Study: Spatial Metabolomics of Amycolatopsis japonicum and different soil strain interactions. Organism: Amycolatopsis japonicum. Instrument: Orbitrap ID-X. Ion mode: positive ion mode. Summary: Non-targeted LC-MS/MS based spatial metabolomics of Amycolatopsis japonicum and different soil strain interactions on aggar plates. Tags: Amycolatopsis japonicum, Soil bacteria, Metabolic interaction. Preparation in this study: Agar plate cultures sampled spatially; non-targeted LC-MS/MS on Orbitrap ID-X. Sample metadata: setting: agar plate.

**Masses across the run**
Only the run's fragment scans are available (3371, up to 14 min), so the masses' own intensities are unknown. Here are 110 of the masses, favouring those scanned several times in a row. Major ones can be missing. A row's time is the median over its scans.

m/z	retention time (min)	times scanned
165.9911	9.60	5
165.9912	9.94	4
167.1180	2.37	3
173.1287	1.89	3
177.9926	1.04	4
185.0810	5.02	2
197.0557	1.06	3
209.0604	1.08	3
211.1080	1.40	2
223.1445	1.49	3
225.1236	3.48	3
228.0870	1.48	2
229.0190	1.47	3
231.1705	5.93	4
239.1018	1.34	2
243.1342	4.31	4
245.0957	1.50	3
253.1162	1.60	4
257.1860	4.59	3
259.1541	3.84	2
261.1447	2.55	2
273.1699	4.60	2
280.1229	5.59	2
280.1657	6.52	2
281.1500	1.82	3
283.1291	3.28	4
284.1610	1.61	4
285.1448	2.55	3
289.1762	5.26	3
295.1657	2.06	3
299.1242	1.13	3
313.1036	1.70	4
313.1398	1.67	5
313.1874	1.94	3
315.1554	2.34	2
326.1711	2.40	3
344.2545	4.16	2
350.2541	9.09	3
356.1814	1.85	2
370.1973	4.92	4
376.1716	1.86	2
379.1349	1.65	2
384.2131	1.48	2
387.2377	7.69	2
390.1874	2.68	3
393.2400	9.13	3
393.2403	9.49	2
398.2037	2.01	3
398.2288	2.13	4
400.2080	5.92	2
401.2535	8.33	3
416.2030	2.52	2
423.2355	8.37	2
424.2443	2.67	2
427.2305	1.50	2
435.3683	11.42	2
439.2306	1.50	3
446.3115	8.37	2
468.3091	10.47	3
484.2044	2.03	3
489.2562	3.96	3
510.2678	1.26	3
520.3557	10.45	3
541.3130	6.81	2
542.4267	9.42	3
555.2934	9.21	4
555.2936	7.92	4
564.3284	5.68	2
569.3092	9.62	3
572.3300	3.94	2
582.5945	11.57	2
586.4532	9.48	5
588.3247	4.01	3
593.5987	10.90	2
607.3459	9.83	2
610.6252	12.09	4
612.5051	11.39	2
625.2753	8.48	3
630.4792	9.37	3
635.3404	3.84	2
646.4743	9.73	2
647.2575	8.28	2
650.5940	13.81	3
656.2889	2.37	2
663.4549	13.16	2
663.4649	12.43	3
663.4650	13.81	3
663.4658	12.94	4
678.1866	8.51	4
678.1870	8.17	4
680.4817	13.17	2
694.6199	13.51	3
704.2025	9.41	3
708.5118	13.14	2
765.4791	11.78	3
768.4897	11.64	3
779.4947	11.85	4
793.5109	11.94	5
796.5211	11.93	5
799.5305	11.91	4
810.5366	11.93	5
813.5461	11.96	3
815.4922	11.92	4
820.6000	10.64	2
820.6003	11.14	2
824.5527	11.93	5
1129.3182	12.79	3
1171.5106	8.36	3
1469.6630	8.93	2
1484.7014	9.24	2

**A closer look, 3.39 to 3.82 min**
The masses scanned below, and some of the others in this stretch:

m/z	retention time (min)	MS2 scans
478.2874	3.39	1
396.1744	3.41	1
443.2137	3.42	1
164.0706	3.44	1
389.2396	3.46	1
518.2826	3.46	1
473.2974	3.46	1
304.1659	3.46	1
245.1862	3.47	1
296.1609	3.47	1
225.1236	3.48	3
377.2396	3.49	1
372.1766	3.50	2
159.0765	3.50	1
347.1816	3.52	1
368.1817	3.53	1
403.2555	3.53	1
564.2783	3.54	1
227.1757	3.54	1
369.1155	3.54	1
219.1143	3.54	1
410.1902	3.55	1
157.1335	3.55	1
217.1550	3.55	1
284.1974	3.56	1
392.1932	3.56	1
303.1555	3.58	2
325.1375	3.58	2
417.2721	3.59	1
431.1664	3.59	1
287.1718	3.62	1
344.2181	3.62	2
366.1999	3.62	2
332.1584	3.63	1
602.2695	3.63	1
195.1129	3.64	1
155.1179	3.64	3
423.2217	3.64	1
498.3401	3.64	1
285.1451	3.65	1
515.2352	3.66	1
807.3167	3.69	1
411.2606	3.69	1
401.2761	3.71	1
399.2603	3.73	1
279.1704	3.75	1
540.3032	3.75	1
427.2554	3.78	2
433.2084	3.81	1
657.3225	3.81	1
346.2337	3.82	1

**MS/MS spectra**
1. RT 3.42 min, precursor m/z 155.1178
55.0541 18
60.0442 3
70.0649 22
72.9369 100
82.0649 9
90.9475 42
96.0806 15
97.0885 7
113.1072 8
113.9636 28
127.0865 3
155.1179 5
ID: Tentative composition C8H15N2O+. Much of the strong signal is not assigned to this ion.

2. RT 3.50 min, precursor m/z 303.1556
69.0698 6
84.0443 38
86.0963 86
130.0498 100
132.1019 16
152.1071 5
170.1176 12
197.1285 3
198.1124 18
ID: C13H23N2O6+; most likely C13H22N2O6 as [M+H]+. No structure assigned.
Possible structures for C13H22N2O6 [M+H]+ (probability):
0.19 CC(=O)NC(CCC(=O)NC(CC(C)C)C(=O)O)C(=O)O (in silico)
0.81 something else
Assigned peaks:
198.1124: C10H16NO3+
170.1176: C9H16NO2+
152.1071: C9H14NO+
132.1019: C6H14NO2+
130.0498: C5H8NO3+
86.0963: C5H12N+
84.0443: C4H6NO+
69.0698: C5H9+

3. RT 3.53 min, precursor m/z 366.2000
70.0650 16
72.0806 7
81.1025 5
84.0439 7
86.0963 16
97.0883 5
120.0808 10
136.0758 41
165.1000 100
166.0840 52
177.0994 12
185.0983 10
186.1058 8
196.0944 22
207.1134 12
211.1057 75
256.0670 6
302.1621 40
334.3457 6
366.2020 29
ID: C16H29N3NaO5+; most likely C16H29N3O5 as [M+Na]+. No structure assigned.
Assigned peaks:
366.2020: precursor
211.1057: C8H16N2NaO3+
196.0944: C8H15NNaO3+
177.0994: C8H14N2NaO+
166.0840: C7H13NNaO2+
165.1000: C7H14N2NaO+
136.0758: C8H10NO+
120.0808: C8H10N+
86.0963: C5H12N+
84.0439: C4H6NO+
72.0806: C4H10N+
70.0650: C4H8N+

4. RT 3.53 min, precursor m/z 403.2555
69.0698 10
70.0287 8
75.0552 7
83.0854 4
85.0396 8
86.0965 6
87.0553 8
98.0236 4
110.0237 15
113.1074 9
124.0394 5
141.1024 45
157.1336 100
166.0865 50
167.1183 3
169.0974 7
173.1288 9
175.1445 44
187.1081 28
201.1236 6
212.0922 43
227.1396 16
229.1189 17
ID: C18H35N4O6+; most likely C18H34N4O6 as [M+H]+. No structure assigned.
Assigned peaks:
229.1189: C10H17N2O4+
227.1396: C11H19N2O3+
212.0922: C10H14NO4+
201.1236: C9H17N2O3+
187.1081: C8H15N2O3+
175.1445: C8H19N2O2+
173.1288: C8H17N2O2+
169.0974: C8H13N2O2+
166.0865: C9H12NO2+
157.1336: C8H17N2O+
141.1024: C7H13N2O+
124.0394: C6H6NO2+
113.1074: C6H13N2+
110.0237: C5H4NO2+
98.0236: C4H4NO2+
87.0553: C3H7N2O+
86.0965: C5H12N+
85.0396: C3H5N2O+
83.0854: C6H11+
75.0552: C2H7N2O+
70.0287: C3H4NO+
69.0698: C5H9+

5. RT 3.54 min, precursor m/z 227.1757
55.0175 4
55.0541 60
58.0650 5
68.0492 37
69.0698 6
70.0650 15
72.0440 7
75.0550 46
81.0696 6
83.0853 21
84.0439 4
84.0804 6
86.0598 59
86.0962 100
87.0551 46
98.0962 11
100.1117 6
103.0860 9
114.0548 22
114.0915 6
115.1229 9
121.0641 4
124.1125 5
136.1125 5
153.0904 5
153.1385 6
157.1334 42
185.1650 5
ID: Tentative composition C12H23N2O2+.
Assigned peaks:
185.1650: C10H21N2O+ (loss of C2H2O)
157.1334: C8H17N2O+ (loss of C4H6O)
153.1385: C9H17N2+ (loss of C3H6O2)
153.0904: C9H13O2+ (loss of C3H10N2)
136.1125: C9H14N+ (loss of C3H9NO2)
124.1125: C8H14N+
115.1229: C6H15N2+
114.0915: C6H12NO+
114.0548: C5H8NO2+
103.0860: C4H11N2O+
100.1117: C6H14N+
98.0962: C6H12N+
87.0551: C3H7N2O+
86.0962: C5H12N+
86.0598: C4H8NO+
84.0804: C5H10N+
84.0439: C4H6NO+
83.0853: C6H11+
81.0696: C6H9+
75.0550: C2H7N2O+
72.0440: C3H6NO+
70.0650: C4H8N+
69.0698: C5H9+
68.0492: C4H6N+
58.0650: C3H8N+
55.0541: C4H7+
55.0175: C3H3O+

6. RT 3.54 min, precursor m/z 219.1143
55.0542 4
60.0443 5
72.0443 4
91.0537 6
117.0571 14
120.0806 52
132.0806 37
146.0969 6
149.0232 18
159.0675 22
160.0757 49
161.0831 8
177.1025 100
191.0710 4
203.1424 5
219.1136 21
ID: Losses from the precursor: C2H2O to 177.1025. Small ions: 146.0969 C10H12N+, 132.0806 C9H10N+, 120.0806 C8H10N+, 91.0537 C7H7+. Possible markers: 120.0806 (phenylalanine immonium).

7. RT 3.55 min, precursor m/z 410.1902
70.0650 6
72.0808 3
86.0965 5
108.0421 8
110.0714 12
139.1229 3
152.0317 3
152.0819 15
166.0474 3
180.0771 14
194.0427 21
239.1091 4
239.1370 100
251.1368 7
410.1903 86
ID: Tentative composition C17H29N3NaO7+.
Possible structures for C17H29N3O7 [M+Na]+ (probability):
0.35 CC(C)CCNC(=O)C(CC(=O)O)N(C)C(=O)C(C)NC(=O)CCC(=O)O
0.65 something else
Assigned peaks:
410.1903: precursor
251.1368: C11H20N2NaO3+
239.1370: C10H20N2NaO3+
194.0427: C7H9NNaO4+
180.0771: C8H10N3O2+
152.0819: C7H10N3O+
110.0714: C5H8N3+
108.0421: C4H7NNaO+
86.0965: C5H12N+
70.0650: C4H8N+

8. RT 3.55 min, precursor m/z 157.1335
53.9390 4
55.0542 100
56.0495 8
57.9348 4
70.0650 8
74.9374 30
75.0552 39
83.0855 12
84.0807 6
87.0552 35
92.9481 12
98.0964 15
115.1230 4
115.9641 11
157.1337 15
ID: C8H17N2O+; most likely C8H16N2O as [M+H]+. No structure assigned.
Assigned peaks:
157.1337: precursor
98.0964: C6H12N+ (loss of C2H5NO)
87.0552: C3H7N2O+ (loss of C5H10)
84.0807: C5H10N+ (loss of C3H7NO)
83.0855: C6H11+ (loss of C2H6N2O)
75.0552: C2H7N2O+ (loss of C6H10)
70.0650: C4H8N+ (loss of C4H9NO)
56.0495: C3H6N+
55.0542: C4H7+

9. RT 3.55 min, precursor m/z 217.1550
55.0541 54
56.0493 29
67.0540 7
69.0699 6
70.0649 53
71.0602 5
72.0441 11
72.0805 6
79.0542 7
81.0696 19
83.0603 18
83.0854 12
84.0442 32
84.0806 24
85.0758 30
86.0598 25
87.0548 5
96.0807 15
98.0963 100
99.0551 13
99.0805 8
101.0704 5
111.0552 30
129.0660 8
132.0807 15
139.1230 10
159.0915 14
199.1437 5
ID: Tentative composition C10H21N2O3+.
Assigned peaks:
199.1437: C10H19N2O2+ (loss of H2O)
139.1230: C8H15N2+ (loss of C2H6O3)
132.0807: C9H10N+
129.0660: C5H9N2O2+ (loss of C5H12O)
111.0552: C5H7N2O+
101.0704: C4H9N2O+
99.0805: C6H11O+
99.0551: C4H7N2O+
98.0963: C6H12N+
96.0807: C6H10N+
87.0548: C3H7N2O+
86.0598: C4H8NO+
85.0758: C4H9N2+
84.0806: C5H10N+
84.0442: C4H6NO+
83.0854: C6H11+
83.0603: C4H7N2+
81.0696: C6H9+
79.0542: C6H7+
72.0805: C4H10N+
72.0441: C3H6NO+
71.0602: C3H7N2+
70.0649: C4H8N+
69.0699: C5H9+
67.0540: C5H7+
56.0493: C3H6N+
55.0541: C4H7+

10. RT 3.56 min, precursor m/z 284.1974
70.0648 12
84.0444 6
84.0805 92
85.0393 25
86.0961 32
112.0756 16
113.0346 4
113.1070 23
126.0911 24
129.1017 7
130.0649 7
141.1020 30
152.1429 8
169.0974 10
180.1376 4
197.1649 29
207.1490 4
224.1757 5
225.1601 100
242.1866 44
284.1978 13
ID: C14H26N3O3+; most likely C14H25N3O3 as [M+H]+. No structure assigned.
Possible structures for C14H25N3O3 [M+H]+ (probability):
0.15 CC(=O)NCCCCC1NC(=O)C(CC(C)C)NC1=O (in silico)
0.85 something else
Assigned peaks:
284.1978: precursor
242.1866: C12H24N3O2+ (loss of C2H2O)
225.1601: C12H21N2O2+ (loss of C2H5NO)
224.1757: C12H22N3O+ (loss of C2H4O2)
197.1649: C11H21N2O+ (loss of C3H5NO2)
180.1376: C11H18NO+
169.0974: C8H13N2O2+
152.1429: C10H18N+
141.1020: C7H13N2O+
130.0649: C9H8N+
129.1017: C6H13N2O+
126.0911: C7H12NO+
113.1070: C6H13N2+
113.0346: C4H5N2O2+
112.0756: C6H10NO+
86.0961: C5H12N+
85.0393: C3H5N2O+
84.0805: C5H10N+
84.0444: C4H6NO+
70.0648: C4H8N+

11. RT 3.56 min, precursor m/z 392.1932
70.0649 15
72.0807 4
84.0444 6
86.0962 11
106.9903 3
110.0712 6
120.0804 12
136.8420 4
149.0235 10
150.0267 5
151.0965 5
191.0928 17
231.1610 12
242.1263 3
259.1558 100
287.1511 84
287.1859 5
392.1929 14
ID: Small ions: 120.0804 C8H10N+, 110.0712 C5H8N3+, 86.0962 C5H12N+, 84.0444 C4H6NO+, 70.0649 C4H8N+. Formula candidates: C18H26N5O5+ 0.29.

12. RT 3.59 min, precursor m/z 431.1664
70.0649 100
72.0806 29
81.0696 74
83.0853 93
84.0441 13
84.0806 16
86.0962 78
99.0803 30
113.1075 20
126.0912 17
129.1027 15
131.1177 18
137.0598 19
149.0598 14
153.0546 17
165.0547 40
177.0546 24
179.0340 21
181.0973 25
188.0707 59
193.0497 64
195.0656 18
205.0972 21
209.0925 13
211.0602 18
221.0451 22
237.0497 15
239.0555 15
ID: Formula candidates: C18H27N2O10+ 0.78. Assuming C18H27N2O10+: fragments: 239.0555 C11H11O6+, 237.0497 C10H9N2O5+, 221.0451 C11H9O5+, 211.0602 C10H11O5+, 209.0925 C10H13N2O3+, 205.0972 C11H13N2O2+, 195.0656 C10H11O4+, 193.0497 C10H9O4+, 188.0707 C11H10NO2+, 181.0973 C9H13N2O2+, 179.0340 C9H7O4+, 177.0546 C10H9O3+, 165.0547 C9H9O3+, 153.0546 C8H9O3+, 149.0598 C9H9O2+, 137.0598 C8H9O2+, 131.1177 C6H15N2O+, 129.1027 C6H13N2O+, 126.0912 C7H12NO+, 113.1075 C6H13N2+, 99.0803 C6H11O+, 86.0962 C5H12N+, 84.0806 C5H10N+, 84.0441 C4H6NO+, 83.0853 C6H11+, 81.0696 C6H9+, 72.0806 C4H10N+, 70.0649 C4H8N+.

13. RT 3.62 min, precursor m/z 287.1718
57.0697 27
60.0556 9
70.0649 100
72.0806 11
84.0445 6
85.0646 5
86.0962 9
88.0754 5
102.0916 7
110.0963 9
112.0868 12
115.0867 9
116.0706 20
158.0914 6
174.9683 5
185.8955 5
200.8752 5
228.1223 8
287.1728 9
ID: C12H23N4O4+; most likely C12H22N4O4 as [M+H]+. No structure assigned. Class: Carboxylic acids and derivatives.
Assigned peaks:
287.1728: precursor
228.1223: C11H18NO4+ (loss of CH5N3)
158.0914: C6H12N3O2+
116.0706: C5H10NO2+
115.0867: C5H11N2O+
112.0868: C5H10N3+
110.0963: C7H12N+
102.0916: C5H12NO+
88.0754: C4H10NO+
86.0962: C5H12N+
85.0646: C5H9O+
84.0445: C4H6NO+
72.0806: C4H10N+
70.0649: C4H8N+
57.0697: C4H9+

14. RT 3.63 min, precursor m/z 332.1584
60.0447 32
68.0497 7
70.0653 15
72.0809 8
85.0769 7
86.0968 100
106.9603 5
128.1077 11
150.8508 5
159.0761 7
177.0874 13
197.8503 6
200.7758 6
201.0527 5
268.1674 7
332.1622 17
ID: Small ions: 159.0761 C6H11N2O3+, 86.0968 C5H12N+, 72.0809 C4H10N+, 70.0653 C4H8N+, 68.0497 C4H6N+, 60.0447 C2H6NO+. Possible markers: 86.0968 (leucine or isoleucine immonium).

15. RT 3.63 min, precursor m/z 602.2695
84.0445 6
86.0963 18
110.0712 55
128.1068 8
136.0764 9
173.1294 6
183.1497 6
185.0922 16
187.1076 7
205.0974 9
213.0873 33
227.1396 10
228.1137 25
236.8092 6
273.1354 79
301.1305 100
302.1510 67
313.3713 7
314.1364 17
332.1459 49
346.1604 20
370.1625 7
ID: Small ions: 128.1068 C7H14NO+, 110.0712 C5H8N3+, 86.0963 C5H12N+, 84.0445 C4H6NO+. Possible markers: 110.0712 (histidine immonium), 86.0963 (leucine or isoleucine immonium).

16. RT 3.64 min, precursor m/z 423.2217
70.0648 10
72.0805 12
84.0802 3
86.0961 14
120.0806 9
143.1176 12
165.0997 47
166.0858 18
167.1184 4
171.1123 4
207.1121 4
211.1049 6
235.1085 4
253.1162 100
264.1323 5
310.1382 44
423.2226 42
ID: C18H32N4NaO6+; most likely C18H32N4O6 as [M+Na]+. No structure assigned.
Assigned peaks:
423.2226: precursor
264.1323: C11H19N3NaO3+
253.1162: C10H18N2NaO4+
211.1049: C8H16N2NaO3+
207.1121: C11H15N2O2+
171.1123: C8H15N2O2+
166.0858: C9H12NO2+
165.0997: C7H14N2NaO+
143.1176: C7H15N2O+
120.0806: C8H10N+
86.0961: C5H12N+
72.0805: C4H10N+
70.0648: C4H8N+

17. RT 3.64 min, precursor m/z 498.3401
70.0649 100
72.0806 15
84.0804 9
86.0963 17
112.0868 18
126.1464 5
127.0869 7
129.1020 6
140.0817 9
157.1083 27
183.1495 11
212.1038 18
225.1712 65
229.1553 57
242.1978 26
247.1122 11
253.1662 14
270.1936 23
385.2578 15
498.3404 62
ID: C23H44N7O5+; most likely C23H43N7O5 as [M+H]+. No structure assigned.
Assigned peaks:
498.3404: precursor
253.1662: C12H21N4O2+
247.1122: C18H15O+
242.1978: C11H24N5O+
229.1553: C11H21N2O3+
225.1712: C11H21N4O+
183.1495: C10H19N2O+
157.1083: C6H13N4O+
140.0817: C6H10N3O+
129.1020: C6H13N2O+
127.0869: C6H11N2O+
112.0868: C5H10N3+
86.0963: C5H12N+
84.0804: C5H10N+
72.0806: C4H10N+
70.0649: C4H8N+

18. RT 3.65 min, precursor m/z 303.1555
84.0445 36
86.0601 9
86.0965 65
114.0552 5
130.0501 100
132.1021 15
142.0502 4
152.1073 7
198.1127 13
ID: C13H23N2O6+; most likely C13H22N2O6 as [M+H]+. No structure assigned. Class: Carboxylic acids and derivatives.
Possible structures for C13H22N2O6 [M+H]+ (probability):
0.19 CC(=O)NC(CCC(=O)NC(CC(C)C)C(=O)O)C(=O)O (in silico)
0.81 something else
Assigned peaks:
198.1127: C10H16NO3+
152.1073: C9H14NO+
132.1021: C6H14NO2+
130.0501: C5H8NO3+
114.0552: C5H8NO2+
86.0965: C5H12N+
86.0601: C4H8NO+
84.0445: C4H6NO+

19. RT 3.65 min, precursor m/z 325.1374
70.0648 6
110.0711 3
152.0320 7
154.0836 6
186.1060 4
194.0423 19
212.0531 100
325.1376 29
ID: Comes out with scan 2, and the two masses fit one molecule, C13H22N2O6, as [M+H]+ there and [M+Na]+ here. That would make the ion C13H22N2NaO6+.
Assigned peaks:
325.1376: precursor
212.0531: C7H11NNaO5+
194.0423: C7H9NNaO4+
154.0836: C6H13NNaO2+
152.0320: C5H7NNaO3+
70.0648: C4H8N+

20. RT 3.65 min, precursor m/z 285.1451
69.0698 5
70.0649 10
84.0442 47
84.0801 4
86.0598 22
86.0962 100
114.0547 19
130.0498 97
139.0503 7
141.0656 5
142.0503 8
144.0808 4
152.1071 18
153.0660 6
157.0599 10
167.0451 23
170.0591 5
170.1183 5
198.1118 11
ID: Elutes with scan 2, and the two masses fit one molecule, C13H22N2O6, as [M+H]+ there and [M+H-H2O]+ here. That would make the ion C13H21N2O5+.
Possible structures for C13H22N2O6 [M+H-H2O]+ (probability):
0.16 CC(=O)NC(CCC(=O)NC(CC(C)C)C(=O)O)C(=O)O (in silico)
0.84 something else
Assigned peaks:
198.1118: C10H16NO3+ (loss of C3H5NO2)
170.1183: C9H16NO2+
170.0591: C11H8NO+
167.0451: C7H7N2O3+
157.0599: C6H9N2O3+
153.0660: C7H9N2O2+
152.1071: C9H14NO+
144.0808: C10H10N+
142.0503: C6H8NO3+
141.0656: C6H9N2O2+
139.0503: C6H7N2O2+
130.0498: C5H8NO3+
114.0547: C5H8NO2+
86.0962: C5H12N+
86.0598: C4H8NO+
84.0442: C4H6NO+
70.0649: C4H8N+
69.0698: C5H9+

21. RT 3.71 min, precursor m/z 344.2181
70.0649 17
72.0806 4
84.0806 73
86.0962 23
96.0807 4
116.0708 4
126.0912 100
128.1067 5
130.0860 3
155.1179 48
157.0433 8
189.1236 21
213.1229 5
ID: Appears at about the same time as scan 3, and the two masses fit one molecule, C16H29N3O5, as [M+Na]+ there and [M+H]+ here. So this ion is probably C16H30N3O5+.
Assigned peaks:
213.1229: C10H17N2O3+
189.1236: C8H17N2O3+
155.1179: C8H15N2O+
128.1067: C7H14NO+
126.0912: C7H12NO+
86.0962: C5H12N+
84.0806: C5H10N+
70.0649: C4H8N+

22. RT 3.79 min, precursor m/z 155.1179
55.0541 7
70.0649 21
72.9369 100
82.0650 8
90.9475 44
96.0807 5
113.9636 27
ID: Tentative composition C8H15N2O+. Much of the strong signal is not assigned to this ion.

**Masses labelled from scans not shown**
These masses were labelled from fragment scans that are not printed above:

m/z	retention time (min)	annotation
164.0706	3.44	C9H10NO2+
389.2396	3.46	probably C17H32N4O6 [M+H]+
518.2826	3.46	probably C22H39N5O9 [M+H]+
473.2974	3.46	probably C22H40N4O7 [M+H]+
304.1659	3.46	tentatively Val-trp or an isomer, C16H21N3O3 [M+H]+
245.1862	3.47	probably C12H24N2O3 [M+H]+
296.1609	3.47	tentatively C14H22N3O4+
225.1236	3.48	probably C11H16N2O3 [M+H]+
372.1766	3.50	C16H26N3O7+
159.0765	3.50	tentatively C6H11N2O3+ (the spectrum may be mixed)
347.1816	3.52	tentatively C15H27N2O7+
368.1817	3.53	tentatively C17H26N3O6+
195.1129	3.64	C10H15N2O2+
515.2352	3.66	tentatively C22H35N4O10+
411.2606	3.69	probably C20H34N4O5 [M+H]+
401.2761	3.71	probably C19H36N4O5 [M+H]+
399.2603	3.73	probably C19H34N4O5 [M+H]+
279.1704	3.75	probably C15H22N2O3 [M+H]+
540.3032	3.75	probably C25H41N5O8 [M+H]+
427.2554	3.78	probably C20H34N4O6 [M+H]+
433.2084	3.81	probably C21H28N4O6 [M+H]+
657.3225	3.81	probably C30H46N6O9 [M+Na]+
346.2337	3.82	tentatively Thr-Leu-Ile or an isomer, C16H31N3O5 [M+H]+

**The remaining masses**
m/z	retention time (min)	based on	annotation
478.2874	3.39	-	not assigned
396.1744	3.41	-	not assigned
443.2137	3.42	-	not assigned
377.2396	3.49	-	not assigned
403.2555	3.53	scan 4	probably C18H34N4O6 [M+H]+
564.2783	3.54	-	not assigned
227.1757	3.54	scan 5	tentatively C12H23N2O2+
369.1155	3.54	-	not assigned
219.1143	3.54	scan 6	not assigned
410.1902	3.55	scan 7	tentatively C17H29N3NaO7+
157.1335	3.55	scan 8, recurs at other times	probably C8H16N2O [M+H]+ (perhaps background, or a peak's tail)
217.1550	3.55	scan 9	tentatively C10H21N2O3+
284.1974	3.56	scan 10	probably C14H25N3O3 [M+H]+
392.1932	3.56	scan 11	not assigned
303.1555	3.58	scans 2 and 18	probably C13H22N2O6 [M+H]+
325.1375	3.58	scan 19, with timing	probably [M+Na]+ of the molecule that gives 303.1555 (C13H22N2O6)
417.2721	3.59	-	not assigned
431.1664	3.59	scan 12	not assigned
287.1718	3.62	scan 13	probably C12H22N4O4 [M+H]+
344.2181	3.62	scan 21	probably C16H29N3O5 [M+H]+
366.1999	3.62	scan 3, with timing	probably [M+Na]+ of the molecule that gives 344.2181 (C16H29N3O5)
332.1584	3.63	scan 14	not assigned
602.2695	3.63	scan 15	not assigned
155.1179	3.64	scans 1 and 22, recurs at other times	tentatively C8H15N2O+ (the spectrum may be mixed) (perhaps background, or a peak's tail)
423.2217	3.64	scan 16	probably C18H32N4O6 [M+Na]+
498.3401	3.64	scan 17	probably C23H43N7O5 [M+H]+
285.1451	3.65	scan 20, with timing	probably [M+H-H2O]+ of the molecule that gives 303.1555 (C13H22N2O6)
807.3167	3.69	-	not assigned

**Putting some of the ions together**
- At 3.58 min, 3 masses probably come from one molecule, C13H22N2O6: 303.1555 [M+H]+, 325.1375 [M+Na]+ and 285.1451 [M+H-H2O]+.
- At 3.62 min, 2 masses probably come from one molecule, C16H29N3O5: 344.2181 [M+H]+ and 366.1999 [M+Na]+.